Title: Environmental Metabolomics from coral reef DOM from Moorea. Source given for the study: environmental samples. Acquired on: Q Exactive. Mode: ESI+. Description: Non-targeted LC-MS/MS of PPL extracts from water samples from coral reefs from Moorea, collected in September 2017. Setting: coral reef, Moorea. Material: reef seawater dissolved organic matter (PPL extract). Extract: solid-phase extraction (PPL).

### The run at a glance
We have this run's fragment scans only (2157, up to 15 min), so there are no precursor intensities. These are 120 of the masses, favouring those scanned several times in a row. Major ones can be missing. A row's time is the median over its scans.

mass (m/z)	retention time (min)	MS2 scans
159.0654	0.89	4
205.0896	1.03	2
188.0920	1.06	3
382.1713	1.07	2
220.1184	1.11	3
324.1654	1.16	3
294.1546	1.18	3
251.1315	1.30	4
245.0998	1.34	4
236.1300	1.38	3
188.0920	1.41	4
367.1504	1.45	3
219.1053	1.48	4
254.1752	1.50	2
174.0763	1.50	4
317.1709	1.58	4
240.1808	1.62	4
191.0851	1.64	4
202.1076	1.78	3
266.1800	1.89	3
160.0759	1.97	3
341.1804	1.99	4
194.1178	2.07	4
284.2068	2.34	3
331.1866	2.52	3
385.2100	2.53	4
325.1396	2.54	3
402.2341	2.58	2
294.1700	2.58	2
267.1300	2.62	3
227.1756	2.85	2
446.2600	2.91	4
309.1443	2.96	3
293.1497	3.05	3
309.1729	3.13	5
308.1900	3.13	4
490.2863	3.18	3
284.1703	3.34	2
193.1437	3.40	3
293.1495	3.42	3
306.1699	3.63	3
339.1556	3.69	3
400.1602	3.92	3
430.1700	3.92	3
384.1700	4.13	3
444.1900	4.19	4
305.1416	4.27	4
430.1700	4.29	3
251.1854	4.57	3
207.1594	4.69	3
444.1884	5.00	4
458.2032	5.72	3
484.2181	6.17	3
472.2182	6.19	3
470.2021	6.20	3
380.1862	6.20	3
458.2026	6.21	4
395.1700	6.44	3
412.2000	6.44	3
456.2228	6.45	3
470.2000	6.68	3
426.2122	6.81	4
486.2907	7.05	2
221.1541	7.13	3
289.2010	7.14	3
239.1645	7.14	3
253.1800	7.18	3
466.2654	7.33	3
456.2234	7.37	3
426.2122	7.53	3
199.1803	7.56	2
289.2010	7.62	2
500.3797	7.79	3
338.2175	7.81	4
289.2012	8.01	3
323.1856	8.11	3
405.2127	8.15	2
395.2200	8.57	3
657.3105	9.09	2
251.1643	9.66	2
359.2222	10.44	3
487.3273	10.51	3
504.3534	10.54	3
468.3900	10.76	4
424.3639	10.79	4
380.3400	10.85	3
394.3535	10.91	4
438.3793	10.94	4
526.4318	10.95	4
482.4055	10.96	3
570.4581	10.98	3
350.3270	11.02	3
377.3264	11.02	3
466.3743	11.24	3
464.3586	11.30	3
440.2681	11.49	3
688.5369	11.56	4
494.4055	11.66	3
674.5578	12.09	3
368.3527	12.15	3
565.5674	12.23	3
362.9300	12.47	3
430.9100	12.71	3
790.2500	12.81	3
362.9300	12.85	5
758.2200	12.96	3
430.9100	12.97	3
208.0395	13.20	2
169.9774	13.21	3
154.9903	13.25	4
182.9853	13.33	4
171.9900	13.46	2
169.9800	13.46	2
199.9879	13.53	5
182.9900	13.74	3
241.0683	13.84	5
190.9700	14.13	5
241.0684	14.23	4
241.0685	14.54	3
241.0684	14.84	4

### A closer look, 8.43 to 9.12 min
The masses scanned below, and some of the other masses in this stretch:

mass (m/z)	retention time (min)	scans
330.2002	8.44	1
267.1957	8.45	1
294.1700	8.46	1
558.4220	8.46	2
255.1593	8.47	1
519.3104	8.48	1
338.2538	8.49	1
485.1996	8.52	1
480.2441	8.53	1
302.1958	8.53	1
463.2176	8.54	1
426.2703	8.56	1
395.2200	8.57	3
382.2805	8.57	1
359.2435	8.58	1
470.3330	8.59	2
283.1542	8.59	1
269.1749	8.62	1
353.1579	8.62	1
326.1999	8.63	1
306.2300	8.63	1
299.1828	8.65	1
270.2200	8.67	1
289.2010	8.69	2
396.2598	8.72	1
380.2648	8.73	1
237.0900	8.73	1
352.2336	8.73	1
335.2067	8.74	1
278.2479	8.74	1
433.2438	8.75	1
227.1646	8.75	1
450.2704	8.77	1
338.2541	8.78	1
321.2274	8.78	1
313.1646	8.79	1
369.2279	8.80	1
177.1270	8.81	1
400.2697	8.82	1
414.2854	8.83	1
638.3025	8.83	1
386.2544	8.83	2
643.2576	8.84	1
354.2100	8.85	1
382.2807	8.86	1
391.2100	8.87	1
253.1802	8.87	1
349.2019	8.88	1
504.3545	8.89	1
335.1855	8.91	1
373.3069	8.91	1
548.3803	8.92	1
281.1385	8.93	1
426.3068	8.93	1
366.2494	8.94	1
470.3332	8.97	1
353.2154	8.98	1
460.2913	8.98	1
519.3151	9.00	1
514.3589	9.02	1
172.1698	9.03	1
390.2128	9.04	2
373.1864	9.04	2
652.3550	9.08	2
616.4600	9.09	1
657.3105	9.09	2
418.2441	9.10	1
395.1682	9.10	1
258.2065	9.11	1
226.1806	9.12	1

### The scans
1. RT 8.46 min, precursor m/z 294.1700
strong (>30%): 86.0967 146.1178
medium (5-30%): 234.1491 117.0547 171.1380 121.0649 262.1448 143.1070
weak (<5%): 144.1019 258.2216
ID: The ion is C16H24NO4+. Likely class: Carboxylic acids and derivatives.
Annotated peaks:
  86.0967 = C5H12N+
  117.0547 = C5H9O3+
  121.0649 = C8H9O+
  143.1070 = C8H15O2+
  146.1178 = C7H16NO2+
  171.1380 = C10H19O2+
  234.1491 = C14H20NO2+ (C2H4O2 lost)
  262.1448 = C15H20NO3+ (CH4O lost)

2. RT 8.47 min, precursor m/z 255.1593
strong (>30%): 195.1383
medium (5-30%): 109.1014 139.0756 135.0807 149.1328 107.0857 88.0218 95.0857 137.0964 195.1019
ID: The ion is C14H23O4+.
Annotated peaks:
  95.0857 = C7H11+
  107.0857 = C8H11+
  109.1014 = C8H13+
  135.0807 = C9H11O+
  137.0964 = C9H13O+
  139.0756 = C8H11O2+
  149.1328 = C11H17+
  195.1019 = C11H15O3+ (C3H8O lost)
  195.1383 = C12H19O2+ (C2H4O2 lost)

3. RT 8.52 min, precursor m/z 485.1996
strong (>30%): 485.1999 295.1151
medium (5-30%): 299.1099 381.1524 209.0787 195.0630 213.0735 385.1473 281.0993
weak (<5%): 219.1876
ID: C21H34NaO11+; most likely C21H34O11 as [M+Na]+. No structure assigned. Likely class: Carboxylic acids and derivatives.
Ranked candidates for C21H34O11 [M+Na]+:
  COC(=O)CC(C)OC(=O)CC(C)OC(=O)CC(C)OC(=O)CC(C)OC(=O)CC(C)O (in silico) (0.23)
  something else (0.77)
Annotated peaks:
  195.0630 = C8H12NaO4+
  209.0787 = C9H14NaO4+
  213.0735 = C8H14NaO5+
  281.0993 = C12H18NaO6+
  295.1151 = C13H20NaO6+
  299.1099 = C12H20NaO7+
  381.1524 = C17H26NaO8+
  385.1473 = C16H26NaO9+
  485.1999 = C21H34NaO11+ precursor

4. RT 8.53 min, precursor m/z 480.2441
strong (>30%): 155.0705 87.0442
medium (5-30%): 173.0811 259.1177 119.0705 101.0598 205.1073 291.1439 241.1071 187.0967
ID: Appears at about the same time as scan 3, and together they fit one molecule, C21H34O11, as [M+Na]+ there and [M+NH4]+ here. So this ion is probably C21H38NO11+.
Ranked candidates for C21H34O11 [M+NH4]+:
  COC(=O)CC(C)OC(=O)CC(C)OC(=O)CC(C)OC(=O)CC(C)OC(=O)CC(C)O (in silico) (0.18)
  something else (0.82)
Annotated peaks:
  87.0442 = C4H7O2+
  101.0598 = C5H9O2+
  119.0705 = C5H11O3+
  155.0705 = C8H11O3+
  173.0811 = C8H13O4+
  187.0967 = C9H15O4+
  205.1073 = C9H17O5+
  241.1071 = C12H17O5+
  259.1177 = C12H19O6+
  291.1439 = C13H23O7+

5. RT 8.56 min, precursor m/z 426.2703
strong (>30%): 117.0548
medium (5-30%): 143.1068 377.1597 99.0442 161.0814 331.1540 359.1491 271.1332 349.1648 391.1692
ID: C19H40NO9+; most likely C19H36O9 as [M+NH4]+. No structure assigned.
Annotated peaks:
  99.0442 = C5H7O2+
  117.0548 = C5H9O3+
  143.1068 = C8H15O2+
  161.0814 = C7H13O4+

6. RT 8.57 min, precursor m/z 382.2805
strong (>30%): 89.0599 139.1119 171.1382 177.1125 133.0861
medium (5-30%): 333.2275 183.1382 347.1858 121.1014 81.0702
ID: C18H40NO7+; most likely C18H36O7 as [M+NH4]+. No structure assigned.
Annotated peaks:
  81.0702 = C6H9+
  89.0599 = C4H9O2+
  121.1014 = C9H13+
  133.0861 = C6H13O3+
  139.1119 = C9H15O+
  171.1382 = C10H19O2+
  177.1125 = C8H17O4+
  183.1382 = C11H19O2+
  333.2275 = C17H33O6+

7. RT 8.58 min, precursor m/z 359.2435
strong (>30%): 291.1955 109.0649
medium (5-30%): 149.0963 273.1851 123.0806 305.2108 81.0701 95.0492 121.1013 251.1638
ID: C19H35O6+; most likely C19H34O6 as [M+H]+. No structure assigned. Likely class: Fatty Acyls.
Annotated peaks:
  81.0701 = C6H9+
  95.0492 = C6H7O+
  109.0649 = C7H9O+
  121.1013 = C9H13+
  123.0806 = C8H11O+
  149.0963 = C10H13O+
  273.1851 = C18H25O2+
  291.1955 = C18H27O3+
  305.2108 = C19H29O3+ (3 H2O lost)

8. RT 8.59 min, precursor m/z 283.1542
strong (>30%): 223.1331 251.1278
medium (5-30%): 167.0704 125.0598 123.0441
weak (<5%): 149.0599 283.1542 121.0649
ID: The ion is C15H23O5+.
Annotated peaks:
  123.0441 = C7H7O2+
  125.0598 = C7H9O2+
  167.0704 = C9H11O3+
  223.1331 = C13H19O3+ (C2H4O2 lost)
  251.1278 = C14H19O4+ (CH4O lost)
  283.1542 = C15H23O5+ precursor

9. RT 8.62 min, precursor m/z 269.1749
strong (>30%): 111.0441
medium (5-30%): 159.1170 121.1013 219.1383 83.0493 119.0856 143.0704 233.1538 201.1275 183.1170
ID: C15H25O4+; most likely C15H24O4 as [M+H]+. No structure assigned.
Annotated peaks:
  83.0493 = C5H7O+
  111.0441 = C6H7O2+
  119.0856 = C9H11+
  121.1013 = C9H13+
  143.0704 = C7H11O3+
  159.1170 = C12H15+
  183.1170 = C14H15+
  201.1275 = C14H17O+
  219.1383 = C14H19O2+
  233.1538 = C15H21O2+ (2 H2O lost)

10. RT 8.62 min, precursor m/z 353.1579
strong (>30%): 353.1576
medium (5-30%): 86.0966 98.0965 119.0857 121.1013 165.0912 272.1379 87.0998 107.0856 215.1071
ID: Small ions: 165.0912 C10H13O2+, 121.1013 C9H13+, 119.0857 C9H11+, 107.0856 C8H11+, 98.0965 C6H12N+, 86.0966 C5H12N+. No formula scored well. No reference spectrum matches.

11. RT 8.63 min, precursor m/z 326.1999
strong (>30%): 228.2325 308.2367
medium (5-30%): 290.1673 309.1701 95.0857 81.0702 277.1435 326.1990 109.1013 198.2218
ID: Tentative composition C14H32NO5S+.
Annotated peaks:
  81.0702 = C6H9+
  95.0857 = C7H11+
  109.1013 = C8H13+
  198.2218 = C13H28N+
  228.2325 = C14H30NO+ (H2O4S lost)
  326.1990 = C14H32NO5S+ precursor

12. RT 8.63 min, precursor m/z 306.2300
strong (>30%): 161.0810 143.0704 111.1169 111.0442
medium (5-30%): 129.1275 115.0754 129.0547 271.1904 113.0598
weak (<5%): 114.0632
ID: Small ions: 129.1275 C8H17O+, 111.1169 C8H15+. No formula scored well. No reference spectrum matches.

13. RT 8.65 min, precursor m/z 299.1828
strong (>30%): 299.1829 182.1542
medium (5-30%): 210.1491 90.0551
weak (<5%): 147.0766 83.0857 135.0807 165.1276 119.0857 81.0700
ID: The ion is C14H28NaO5+. Another ion of the same compound would help confirm this.

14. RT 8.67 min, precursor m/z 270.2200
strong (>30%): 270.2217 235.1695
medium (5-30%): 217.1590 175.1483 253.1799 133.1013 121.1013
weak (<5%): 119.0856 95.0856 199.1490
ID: Small ions: 133.1013 C10H13+, 121.1013 C9H13+, 119.0856 C9H11+, 95.0856 C7H11+. No formula scored well. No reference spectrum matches.

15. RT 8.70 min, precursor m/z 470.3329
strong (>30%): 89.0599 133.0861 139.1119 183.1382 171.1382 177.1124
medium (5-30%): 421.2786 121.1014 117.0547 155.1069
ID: C22H48NO9+; most likely C22H44O9 as [M+NH4]+. No structure assigned.
Annotated peaks:
  89.0599 = C4H9O2+
  117.0547 = C5H9O3+
  121.1014 = C9H13+
  133.0861 = C6H13O3+
  139.1119 = C9H15O+
  155.1069 = C9H15O2+
  171.1382 = C10H19O2+
  177.1124 = C8H17O4+
  183.1382 = C11H19O2+

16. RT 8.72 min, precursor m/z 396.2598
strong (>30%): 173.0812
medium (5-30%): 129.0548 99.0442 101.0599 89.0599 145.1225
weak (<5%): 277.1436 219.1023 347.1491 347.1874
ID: C18H38NO8+; most likely C18H34O8 as [M+NH4]+. No structure assigned.
Ranked candidates for C18H34O8 [M+NH4]+:
  CCCCOCCOCCOCCOCCOC(=O)CCCC(=O)OC (in silico) (0.19)
  something else (0.81)
Annotated peaks:
  89.0599 = C4H9O2+
  99.0442 = C5H7O2+
  101.0599 = C5H9O2+
  129.0548 = C6H9O3+
  145.1225 = C8H17O2+
  173.0812 = C8H13O4+

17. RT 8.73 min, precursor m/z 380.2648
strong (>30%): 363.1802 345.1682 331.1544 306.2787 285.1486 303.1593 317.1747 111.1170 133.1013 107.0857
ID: The ion is C18H38NO7+. This scan alone may not settle the call.

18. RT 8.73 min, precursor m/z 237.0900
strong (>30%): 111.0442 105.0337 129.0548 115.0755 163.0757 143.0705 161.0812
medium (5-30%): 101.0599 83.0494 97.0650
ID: Tentative composition C10H18ClO4+.
Annotated peaks:
  83.0494 = C5H7O+
  97.0650 = C6H9O+
  101.0599 = C5H9O2+
  105.0337 = C7H5O+
  111.0442 = C6H7O2+
  115.0755 = C6H11O2+
  129.0548 = C6H9O3+
  143.0705 = C7H11O3+ (C3H7ClO lost)
  161.0812 = C7H13O4+ (C3H5Cl lost)

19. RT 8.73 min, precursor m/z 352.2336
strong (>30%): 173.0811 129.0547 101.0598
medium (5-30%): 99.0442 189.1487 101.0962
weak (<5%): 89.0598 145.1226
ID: C16H34NO7+; most likely C16H30O7 as [M+NH4]+. No structure assigned.
Ranked candidates for C16H30O7 [M+NH4]+:
  CCCCOCCOCCOCCOC(=O)CCCC(=O)OC (in silico) (0.18)
  something else (0.82)
Annotated peaks:
  99.0442 = C5H7O2+
  101.0598 = C5H9O2+
  101.0962 = C6H13O+
  129.0547 = C6H9O3+
  173.0811 = C8H13O4+
  189.1487 = C10H21O3+

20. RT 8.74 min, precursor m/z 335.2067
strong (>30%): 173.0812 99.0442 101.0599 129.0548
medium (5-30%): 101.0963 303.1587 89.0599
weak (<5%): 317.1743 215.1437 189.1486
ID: Appears at about the same time as scan 19, and the two masses fit one molecule, C16H30O7, as [M+NH4]+ there and [M+H]+ here. That would make the ion C16H31O7+.
Ranked candidates for C16H30O7 [M+H]+:
  CCCCOCCOCCOCCOC(=O)CCCC(=O)OC (in silico) (0.15)
  something else (0.85)
Annotated peaks:
  89.0599 = C4H9O2+
  99.0442 = C5H7O2+
  101.0599 = C5H9O2+
  101.0963 = C6H13O+
  129.0548 = C6H9O3+
  173.0812 = C8H13O4+

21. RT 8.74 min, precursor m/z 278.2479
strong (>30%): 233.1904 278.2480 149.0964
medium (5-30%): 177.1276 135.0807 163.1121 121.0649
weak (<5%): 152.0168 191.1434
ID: The ion is C18H32NO+.
Annotated peaks:
  121.0649 = C8H9O+
  135.0807 = C9H11O+
  149.0964 = C10H13O+
  163.1121 = C11H15O+
  177.1276 = C12H17O+
  233.1904 = C16H25O+ (C2H7N lost)
  278.2480 = C18H32NO+ precursor

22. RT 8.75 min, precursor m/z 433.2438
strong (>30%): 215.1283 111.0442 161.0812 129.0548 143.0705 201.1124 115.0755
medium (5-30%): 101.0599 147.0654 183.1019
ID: C21H37O9+; most likely C21H36O9 as [M+H]+. No structure assigned.
Annotated peaks:
  101.0599 = C5H9O2+
  111.0442 = C6H7O2+
  115.0755 = C6H11O2+
  129.0548 = C6H9O3+
  143.0705 = C7H11O3+
  147.0654 = C6H11O4+
  161.0812 = C7H13O4+
  183.1019 = C10H15O3+
  201.1124 = C10H17O4+
  215.1283 = C11H19O4+

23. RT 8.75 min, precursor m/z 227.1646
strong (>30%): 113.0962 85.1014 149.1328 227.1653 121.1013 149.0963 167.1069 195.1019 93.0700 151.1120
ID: The ion is C13H23O3+.
Annotated peaks:
  85.1014 = C6H13+
  93.0700 = C7H9+
  113.0962 = C7H13O+
  121.1013 = C9H13+
  149.0963 = C10H13O+
  149.1328 = C11H17+ (C2H6O3 lost)
  151.1120 = C10H15O+ (C3H8O2 lost)
  167.1069 = C10H15O2+ (C3H8O lost)
  227.1653 = C13H23O3+ precursor

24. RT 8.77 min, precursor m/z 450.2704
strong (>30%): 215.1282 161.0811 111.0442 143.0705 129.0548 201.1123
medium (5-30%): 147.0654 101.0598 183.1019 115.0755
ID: Elutes with scan 22, and together they fit one molecule, C21H36O9, as [M+H]+ there and [M+NH4]+ here. The ion is then C21H40NO9+.
Annotated peaks:
  101.0598 = C5H9O2+
  111.0442 = C6H7O2+
  115.0755 = C6H11O2+
  129.0548 = C6H9O3+
  143.0705 = C7H11O3+
  147.0654 = C6H11O4+
  161.0811 = C7H13O4+
  183.1019 = C10H15O3+
  201.1123 = C10H17O4+
  215.1282 = C11H19O4+

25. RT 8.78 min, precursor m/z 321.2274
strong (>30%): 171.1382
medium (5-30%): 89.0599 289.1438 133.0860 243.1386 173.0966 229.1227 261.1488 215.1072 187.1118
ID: Tentative composition C16H33O6+.
Ranked candidates for C16H32O6 [M+H]+:
  2-[2-[2-(2-hydroxyethoxy)ethoxy]ethoxy]ethyl octanoate, CCCCCCCC(=O)OCCOCCOCCOCCO (0.38)
  CCCCC(CC)C(=O)OCCOCCOCCOCCO (0.10)
  something else (0.52)
Annotated peaks:
  89.0599 = C4H9O2+
  133.0860 = C6H13O3+
  171.1382 = C10H19O2+
  173.0966 = C12H13O+

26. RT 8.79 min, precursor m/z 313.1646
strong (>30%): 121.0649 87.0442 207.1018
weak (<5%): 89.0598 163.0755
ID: C16H25O6+; most likely C16H24O6 as [M+H]+. No structure assigned.
Ranked candidates for C16H24O6 [M+H]+:
  COc1ccc(CCC(=O)OCCOCCOCCO)cc1 (in silico) (0.16)
  something else (0.84)
Annotated peaks:
  87.0442 = C4H7O2+
  121.0649 = C8H9O+
  207.1018 = C12H15O3+

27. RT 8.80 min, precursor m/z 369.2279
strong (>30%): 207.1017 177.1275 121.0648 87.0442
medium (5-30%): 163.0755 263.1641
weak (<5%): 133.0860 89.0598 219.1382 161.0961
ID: The ion is C20H33O6+. Likely class: Benzene and substituted derivatives.
Annotated peaks:
  87.0442 = C4H7O2+
  89.0598 = C4H9O2+
  121.0648 = C8H9O+
  133.0860 = C6H13O3+
  163.0755 = C10H11O2+
  177.1275 = C12H17O+
  207.1017 = C12H15O3+
  263.1641 = C16H23O3+

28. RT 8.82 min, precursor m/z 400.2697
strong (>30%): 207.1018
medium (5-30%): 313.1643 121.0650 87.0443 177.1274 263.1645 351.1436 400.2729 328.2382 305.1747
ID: Tentatively COCCOCCOCCOC(=O)CCc1cc(C)c(O)c(C(C)(C)C)c1 (C21H34O6, [M+NH4]+).
Ranked candidates for C21H34O6 [M+NH4]+:
  COCCOCCOCCOC(=O)CCc1cc(C)c(O)c(C(C)(C)C)c1 (0.50)
  something else (0.50)
Annotated peaks:
  87.0443 = C4H7O2+
  121.0650 = C8H9O+
  177.1274 = C12H17O+
  207.1018 = C12H15O3+
  305.1747 = C18H25O4+
  313.1643 = C16H25O6+ (C5H13N lost)
  400.2729 = C21H38NO6+ precursor

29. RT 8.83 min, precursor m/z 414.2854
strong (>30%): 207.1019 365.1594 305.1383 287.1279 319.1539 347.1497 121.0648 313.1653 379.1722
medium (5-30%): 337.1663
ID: Tentative composition C22H40NO6+. This scan alone may not settle the call.

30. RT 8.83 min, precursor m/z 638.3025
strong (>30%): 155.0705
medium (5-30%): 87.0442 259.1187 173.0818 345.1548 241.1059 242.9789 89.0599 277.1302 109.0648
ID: Likely CC(O)CC(=O)OC(C)CC(=O)OC(C)CC(=O)OC(C)CC(=O)OC(C)CC(=O)OC(C)CC(=O)OC(C)CC(=O)O (C28H44O15, [M+NH4]+). Likely class: Carboxylic acids and derivatives.
Ranked candidates for C28H44O15 [M+NH4]+:
  CC(O)CC(=O)OC(C)CC(=O)OC(C)CC(=O)OC(C)CC(=O)OC(C)CC(=O)OC(C)CC(=O)OC(C)CC(=O)O (0.72)
  something else (0.28)
Annotated peaks:
  87.0442 = C4H7O2+
  89.0599 = C4H9O2+
  109.0648 = C7H9O+
  155.0705 = C8H11O3+
  173.0818 = C8H13O4+
  259.1187 = C12H19O6+
  345.1548 = C16H25O8+

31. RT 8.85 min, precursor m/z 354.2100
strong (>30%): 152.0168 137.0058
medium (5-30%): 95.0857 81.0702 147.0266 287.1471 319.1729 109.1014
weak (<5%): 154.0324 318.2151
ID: Tentative composition C19H32NO3S+.
Annotated peaks:
  81.0702 = C6H9+
  95.0857 = C7H11+
  109.1014 = C8H13+
  137.0058 = C7H5OS+
  147.0266 = C9H7S+
  152.0168 = C7H6NOS+
  154.0324 = C7H8NOS+
  287.1471 = C18H23OS+
  319.1729 = C19H27O2S+ (H2O + NH3 lost)

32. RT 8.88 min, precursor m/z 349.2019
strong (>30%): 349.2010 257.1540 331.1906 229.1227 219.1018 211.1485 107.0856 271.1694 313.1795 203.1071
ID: The ion is C20H29O5+.
Annotated peaks:
  107.0856 = C8H11+
  203.1071 = C13H15O2+
  211.1485 = C16H19+
  219.1018 = C13H15O3+
  229.1227 = C15H17O2+
  257.1540 = C17H21O2+ (C3H8O3 lost)
  271.1694 = C18H23O2+ (C2H6O3 lost)
  313.1795 = C20H25O3+ (2 H2O lost)
  331.1906 = C20H27O4+ (H2O lost)
  349.2010 = C20H29O5+ precursor

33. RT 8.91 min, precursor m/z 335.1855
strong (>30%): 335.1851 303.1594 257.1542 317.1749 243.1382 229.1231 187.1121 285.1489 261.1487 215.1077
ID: The ion is C19H27O5+.
Annotated peaks:
  187.1121 = C13H15O+
  215.1077 = C14H15O2+
  229.1231 = C15H17O2+
  243.1382 = C16H19O2+ (C3H8O3 lost)
  257.1542 = C17H21O2+ (C2H6O3 lost)
  261.1487 = C16H21O3+ (C3H6O2 lost)
  285.1489 = C18H21O3+
  303.1594 = C18H23O4+ (CH4O lost)
  317.1749 = C19H25O4+ (H2O lost)
  335.1851 = C19H27O5+ precursor

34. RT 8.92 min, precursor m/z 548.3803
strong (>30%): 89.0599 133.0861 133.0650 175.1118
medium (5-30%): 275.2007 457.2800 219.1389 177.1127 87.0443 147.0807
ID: C28H54NO9+; most likely C28H50O9 as [M+NH4]+. No structure assigned.
Annotated peaks:
  87.0443 = C4H7O2+
  89.0599 = C4H9O2+
  133.0650 = C9H9O+
  133.0861 = C6H13O3+
  147.0807 = C10H11O+
  175.1118 = C12H15O+
  177.1127 = C8H17O4+
  219.1389 = C14H19O2+
  275.2007 = C18H27O2+

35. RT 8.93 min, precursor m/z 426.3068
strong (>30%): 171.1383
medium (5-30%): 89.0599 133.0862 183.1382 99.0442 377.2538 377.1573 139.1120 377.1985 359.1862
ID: C20H44NO8+; most likely C20H40O8 as [M+NH4]+. No structure assigned.
Annotated peaks:
  89.0599 = C4H9O2+
  99.0442 = C5H7O2+
  133.0862 = C6H13O3+
  139.1120 = C9H15O+
  171.1383 = C10H19O2+
  183.1382 = C11H19O2+
  377.2538 = C19H37O7+

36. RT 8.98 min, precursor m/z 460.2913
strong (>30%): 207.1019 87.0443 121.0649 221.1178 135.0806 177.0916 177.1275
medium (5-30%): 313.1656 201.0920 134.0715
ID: C23H42NO8+; most likely C23H38O8 as [M+NH4]+. No structure assigned.
Annotated peaks:
  87.0443 = C4H7O2+
  121.0649 = C8H9O+
  135.0806 = C9H11O+
  177.0916 = C11H13O2+
  177.1275 = C12H17O+
  201.0920 = C13H13O2+
  207.1019 = C12H15O3+
  221.1178 = C13H17O3+
  313.1656 = C16H25O6+

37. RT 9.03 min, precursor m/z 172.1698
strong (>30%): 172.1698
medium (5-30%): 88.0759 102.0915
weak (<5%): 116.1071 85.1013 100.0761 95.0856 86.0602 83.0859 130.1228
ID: C10H22NO+; most likely C10H21NO as [M+H]+. No structure assigned.
Ranked candidates for C10H21NO [M+H]+:
  Decanamide, CCCCCCCCCC(N)=O (0.20)
  something else (0.80)
Annotated peaks:
  85.1013 = C6H13+ (C4H9NO lost)
  88.0759 = C4H10NO+ (C6H12 lost)
  102.0915 = C5H12NO+ (C5H10 lost)
  116.1071 = C6H14NO+ (C4H8 lost)
  172.1698 = C10H22NO+ precursor

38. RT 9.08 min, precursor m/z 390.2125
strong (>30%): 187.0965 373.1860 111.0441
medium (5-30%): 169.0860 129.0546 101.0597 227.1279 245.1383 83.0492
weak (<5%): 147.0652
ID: The ion is C18H32NO8+. Likely class: Carboxylic acids and derivatives.
Annotated peaks:
  83.0492 = C5H7O+
  101.0597 = C5H9O2+
  111.0441 = C6H7O2+
  129.0546 = C6H9O3+
  169.0860 = C9H13O3+
  187.0965 = C9H15O4+
  227.1279 = C12H19O4+
  245.1383 = C12H21O5+
  373.1860 = C18H29O8+ (NH3 lost)

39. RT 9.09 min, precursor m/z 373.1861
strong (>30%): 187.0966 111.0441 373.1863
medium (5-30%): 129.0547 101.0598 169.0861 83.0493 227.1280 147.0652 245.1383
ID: The ion is C18H29O8+.
Annotated peaks:
  83.0493 = C5H7O+
  101.0598 = C5H9O2+
  111.0441 = C6H7O2+
  129.0547 = C6H9O3+
  147.0652 = C6H11O4+
  169.0861 = C9H13O3+
  187.0966 = C9H15O4+
  227.1280 = C12H19O4+
  245.1383 = C12H21O5+
  373.1863 = C18H29O8+ precursor

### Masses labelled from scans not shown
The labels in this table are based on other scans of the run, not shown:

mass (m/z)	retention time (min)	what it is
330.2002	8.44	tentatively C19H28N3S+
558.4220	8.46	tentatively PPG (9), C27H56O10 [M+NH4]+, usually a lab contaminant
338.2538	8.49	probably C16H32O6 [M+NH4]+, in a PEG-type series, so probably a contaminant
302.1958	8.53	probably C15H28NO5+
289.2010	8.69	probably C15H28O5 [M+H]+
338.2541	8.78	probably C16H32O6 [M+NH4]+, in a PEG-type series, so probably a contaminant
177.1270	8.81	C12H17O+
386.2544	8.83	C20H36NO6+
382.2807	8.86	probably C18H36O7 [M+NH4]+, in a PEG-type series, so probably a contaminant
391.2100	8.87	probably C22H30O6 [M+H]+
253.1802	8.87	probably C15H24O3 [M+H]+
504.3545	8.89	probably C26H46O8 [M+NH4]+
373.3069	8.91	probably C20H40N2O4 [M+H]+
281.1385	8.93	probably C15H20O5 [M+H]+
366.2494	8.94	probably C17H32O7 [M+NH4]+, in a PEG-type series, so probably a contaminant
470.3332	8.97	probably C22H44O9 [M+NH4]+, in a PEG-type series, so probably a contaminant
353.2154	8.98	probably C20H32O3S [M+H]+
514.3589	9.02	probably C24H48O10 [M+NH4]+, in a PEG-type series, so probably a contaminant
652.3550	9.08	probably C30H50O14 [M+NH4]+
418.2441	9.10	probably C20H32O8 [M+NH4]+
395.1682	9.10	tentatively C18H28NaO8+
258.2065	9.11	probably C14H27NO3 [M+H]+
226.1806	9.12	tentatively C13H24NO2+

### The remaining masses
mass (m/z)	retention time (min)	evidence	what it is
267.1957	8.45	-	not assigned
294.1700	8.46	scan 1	C16H24NO4+
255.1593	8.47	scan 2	C14H23O4+
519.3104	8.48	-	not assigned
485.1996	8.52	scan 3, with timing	probably [M+Na]+ of the molecule that gives 480.2441 (C21H34O11)
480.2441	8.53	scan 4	probably C21H34O11 [M+NH4]+
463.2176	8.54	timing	probably [M+H]+ of the molecule that gives 480.2441 (C21H34O11)
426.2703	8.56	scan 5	probably C19H36O9 [M+NH4]+, in a PEG-type series, so probably a contaminant
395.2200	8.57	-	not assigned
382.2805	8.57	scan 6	probably C18H36O7 [M+NH4]+, in a PEG-type series, so probably a contaminant
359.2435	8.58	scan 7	probably C19H34O6 [M+H]+
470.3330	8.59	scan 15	probably C22H44O9 [M+NH4]+, in a PEG-type series, so probably a contaminant
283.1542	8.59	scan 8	C15H23O5+
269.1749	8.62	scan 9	probably C15H24O4 [M+H]+
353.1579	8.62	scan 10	not assigned
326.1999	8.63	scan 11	tentatively C14H32NO5S+
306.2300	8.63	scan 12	not assigned
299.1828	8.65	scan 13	probably C14H28NaO5+
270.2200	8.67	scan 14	not assigned
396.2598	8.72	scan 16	probably C18H34O8 [M+NH4]+
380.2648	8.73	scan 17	probably C18H38NO7+
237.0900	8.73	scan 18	tentatively C10H18ClO4+
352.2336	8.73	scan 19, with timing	probably [M+NH4]+ of the molecule that gives 335.2067 (C16H30O7)
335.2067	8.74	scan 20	probably C16H30O7 [M+H]+
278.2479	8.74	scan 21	C18H32NO+
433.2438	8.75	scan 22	probably C21H36O9 [M+H]+
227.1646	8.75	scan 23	C13H23O3+
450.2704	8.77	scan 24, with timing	probably [M+NH4]+ of the molecule that gives 433.2438 (C21H36O9)
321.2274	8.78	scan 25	tentatively C16H33O6+
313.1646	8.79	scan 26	probably C16H24O6 [M+H]+
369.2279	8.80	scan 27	C20H33O6+
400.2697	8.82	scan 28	tentatively COCCOCCOCCOC(=O)CCc1cc(C)c(O)c(C(C)(C)C)c1, C21H34O6 [M+NH4]+, usually a lab contaminant
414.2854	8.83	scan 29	tentatively C22H40NO6+
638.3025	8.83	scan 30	likely CC(O)CC(=O)OC(C)CC(=O)OC(C)CC(=O)OC(C)CC(=O)OC(C)CC(=O)OC(C)CC(=O)OC(C)CC(=O)O, C28H44O15 [M+NH4]+, usually a lab contaminant
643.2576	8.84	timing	probably [M+Na]+ of the molecule that gives 638.3025 (C28H44O15), usually a lab contaminant
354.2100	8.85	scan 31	tentatively C19H32NO3S+
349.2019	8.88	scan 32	C20H29O5+
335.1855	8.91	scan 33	C19H27O5+
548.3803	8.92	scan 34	probably C28H50O9 [M+NH4]+
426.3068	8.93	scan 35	probably C20H40O8 [M+NH4]+, in a PEG-type series, so probably a contaminant
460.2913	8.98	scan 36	probably C23H38O8 [M+NH4]+
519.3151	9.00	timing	probably [M+Na]+ of the molecule that gives 514.3589 (C24H48O10), in a PEG-type series, so probably a contaminant
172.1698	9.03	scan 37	probably C10H21NO [M+H]+
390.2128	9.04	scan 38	C18H32NO8+
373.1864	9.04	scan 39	C18H29O8+
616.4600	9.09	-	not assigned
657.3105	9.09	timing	probably [M+Na]+ of the molecule that gives 652.3550 (C30H50O14)

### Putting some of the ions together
- At 8.53 min, 3 masses probably come from one molecule, C21H34O11: 480.2441 [M+NH4]+, 463.2176 [M+H]+ and 485.1996 [M+Na]+.
- At 8.74 min, 2 masses probably come from one molecule, C16H30O7: 335.2067 [M+H]+ and 352.2336 [M+NH4]+.
- At 8.75 min, 2 masses probably come from one molecule, C21H36O9: 433.2438 [M+H]+ and 450.2704 [M+NH4]+.
- At 8.83 min, 2 masses probably come from one molecule, likely CC(O)CC(=O)OC(C)CC(=O)OC(C)CC(=O)OC(C)CC(=O)OC(C)CC(=O)OC(C)CC(=O)OC(C)CC(=O)O (C28H44O15), usually a lab contaminant: 638.3025 [M+NH4]+ and 643.2576 [M+Na]+.
- At 9.02 min, 2 masses probably come from one molecule, C24H48O10, in a PEG-type series, so probably a contaminant: 514.3589 [M+NH4]+ and 519.3151 [M+Na]+.
- At 9.08 min, 2 masses probably come from one molecule, C30H50O14: 652.3550 [M+NH4]+ and 657.3105 [M+Na]+.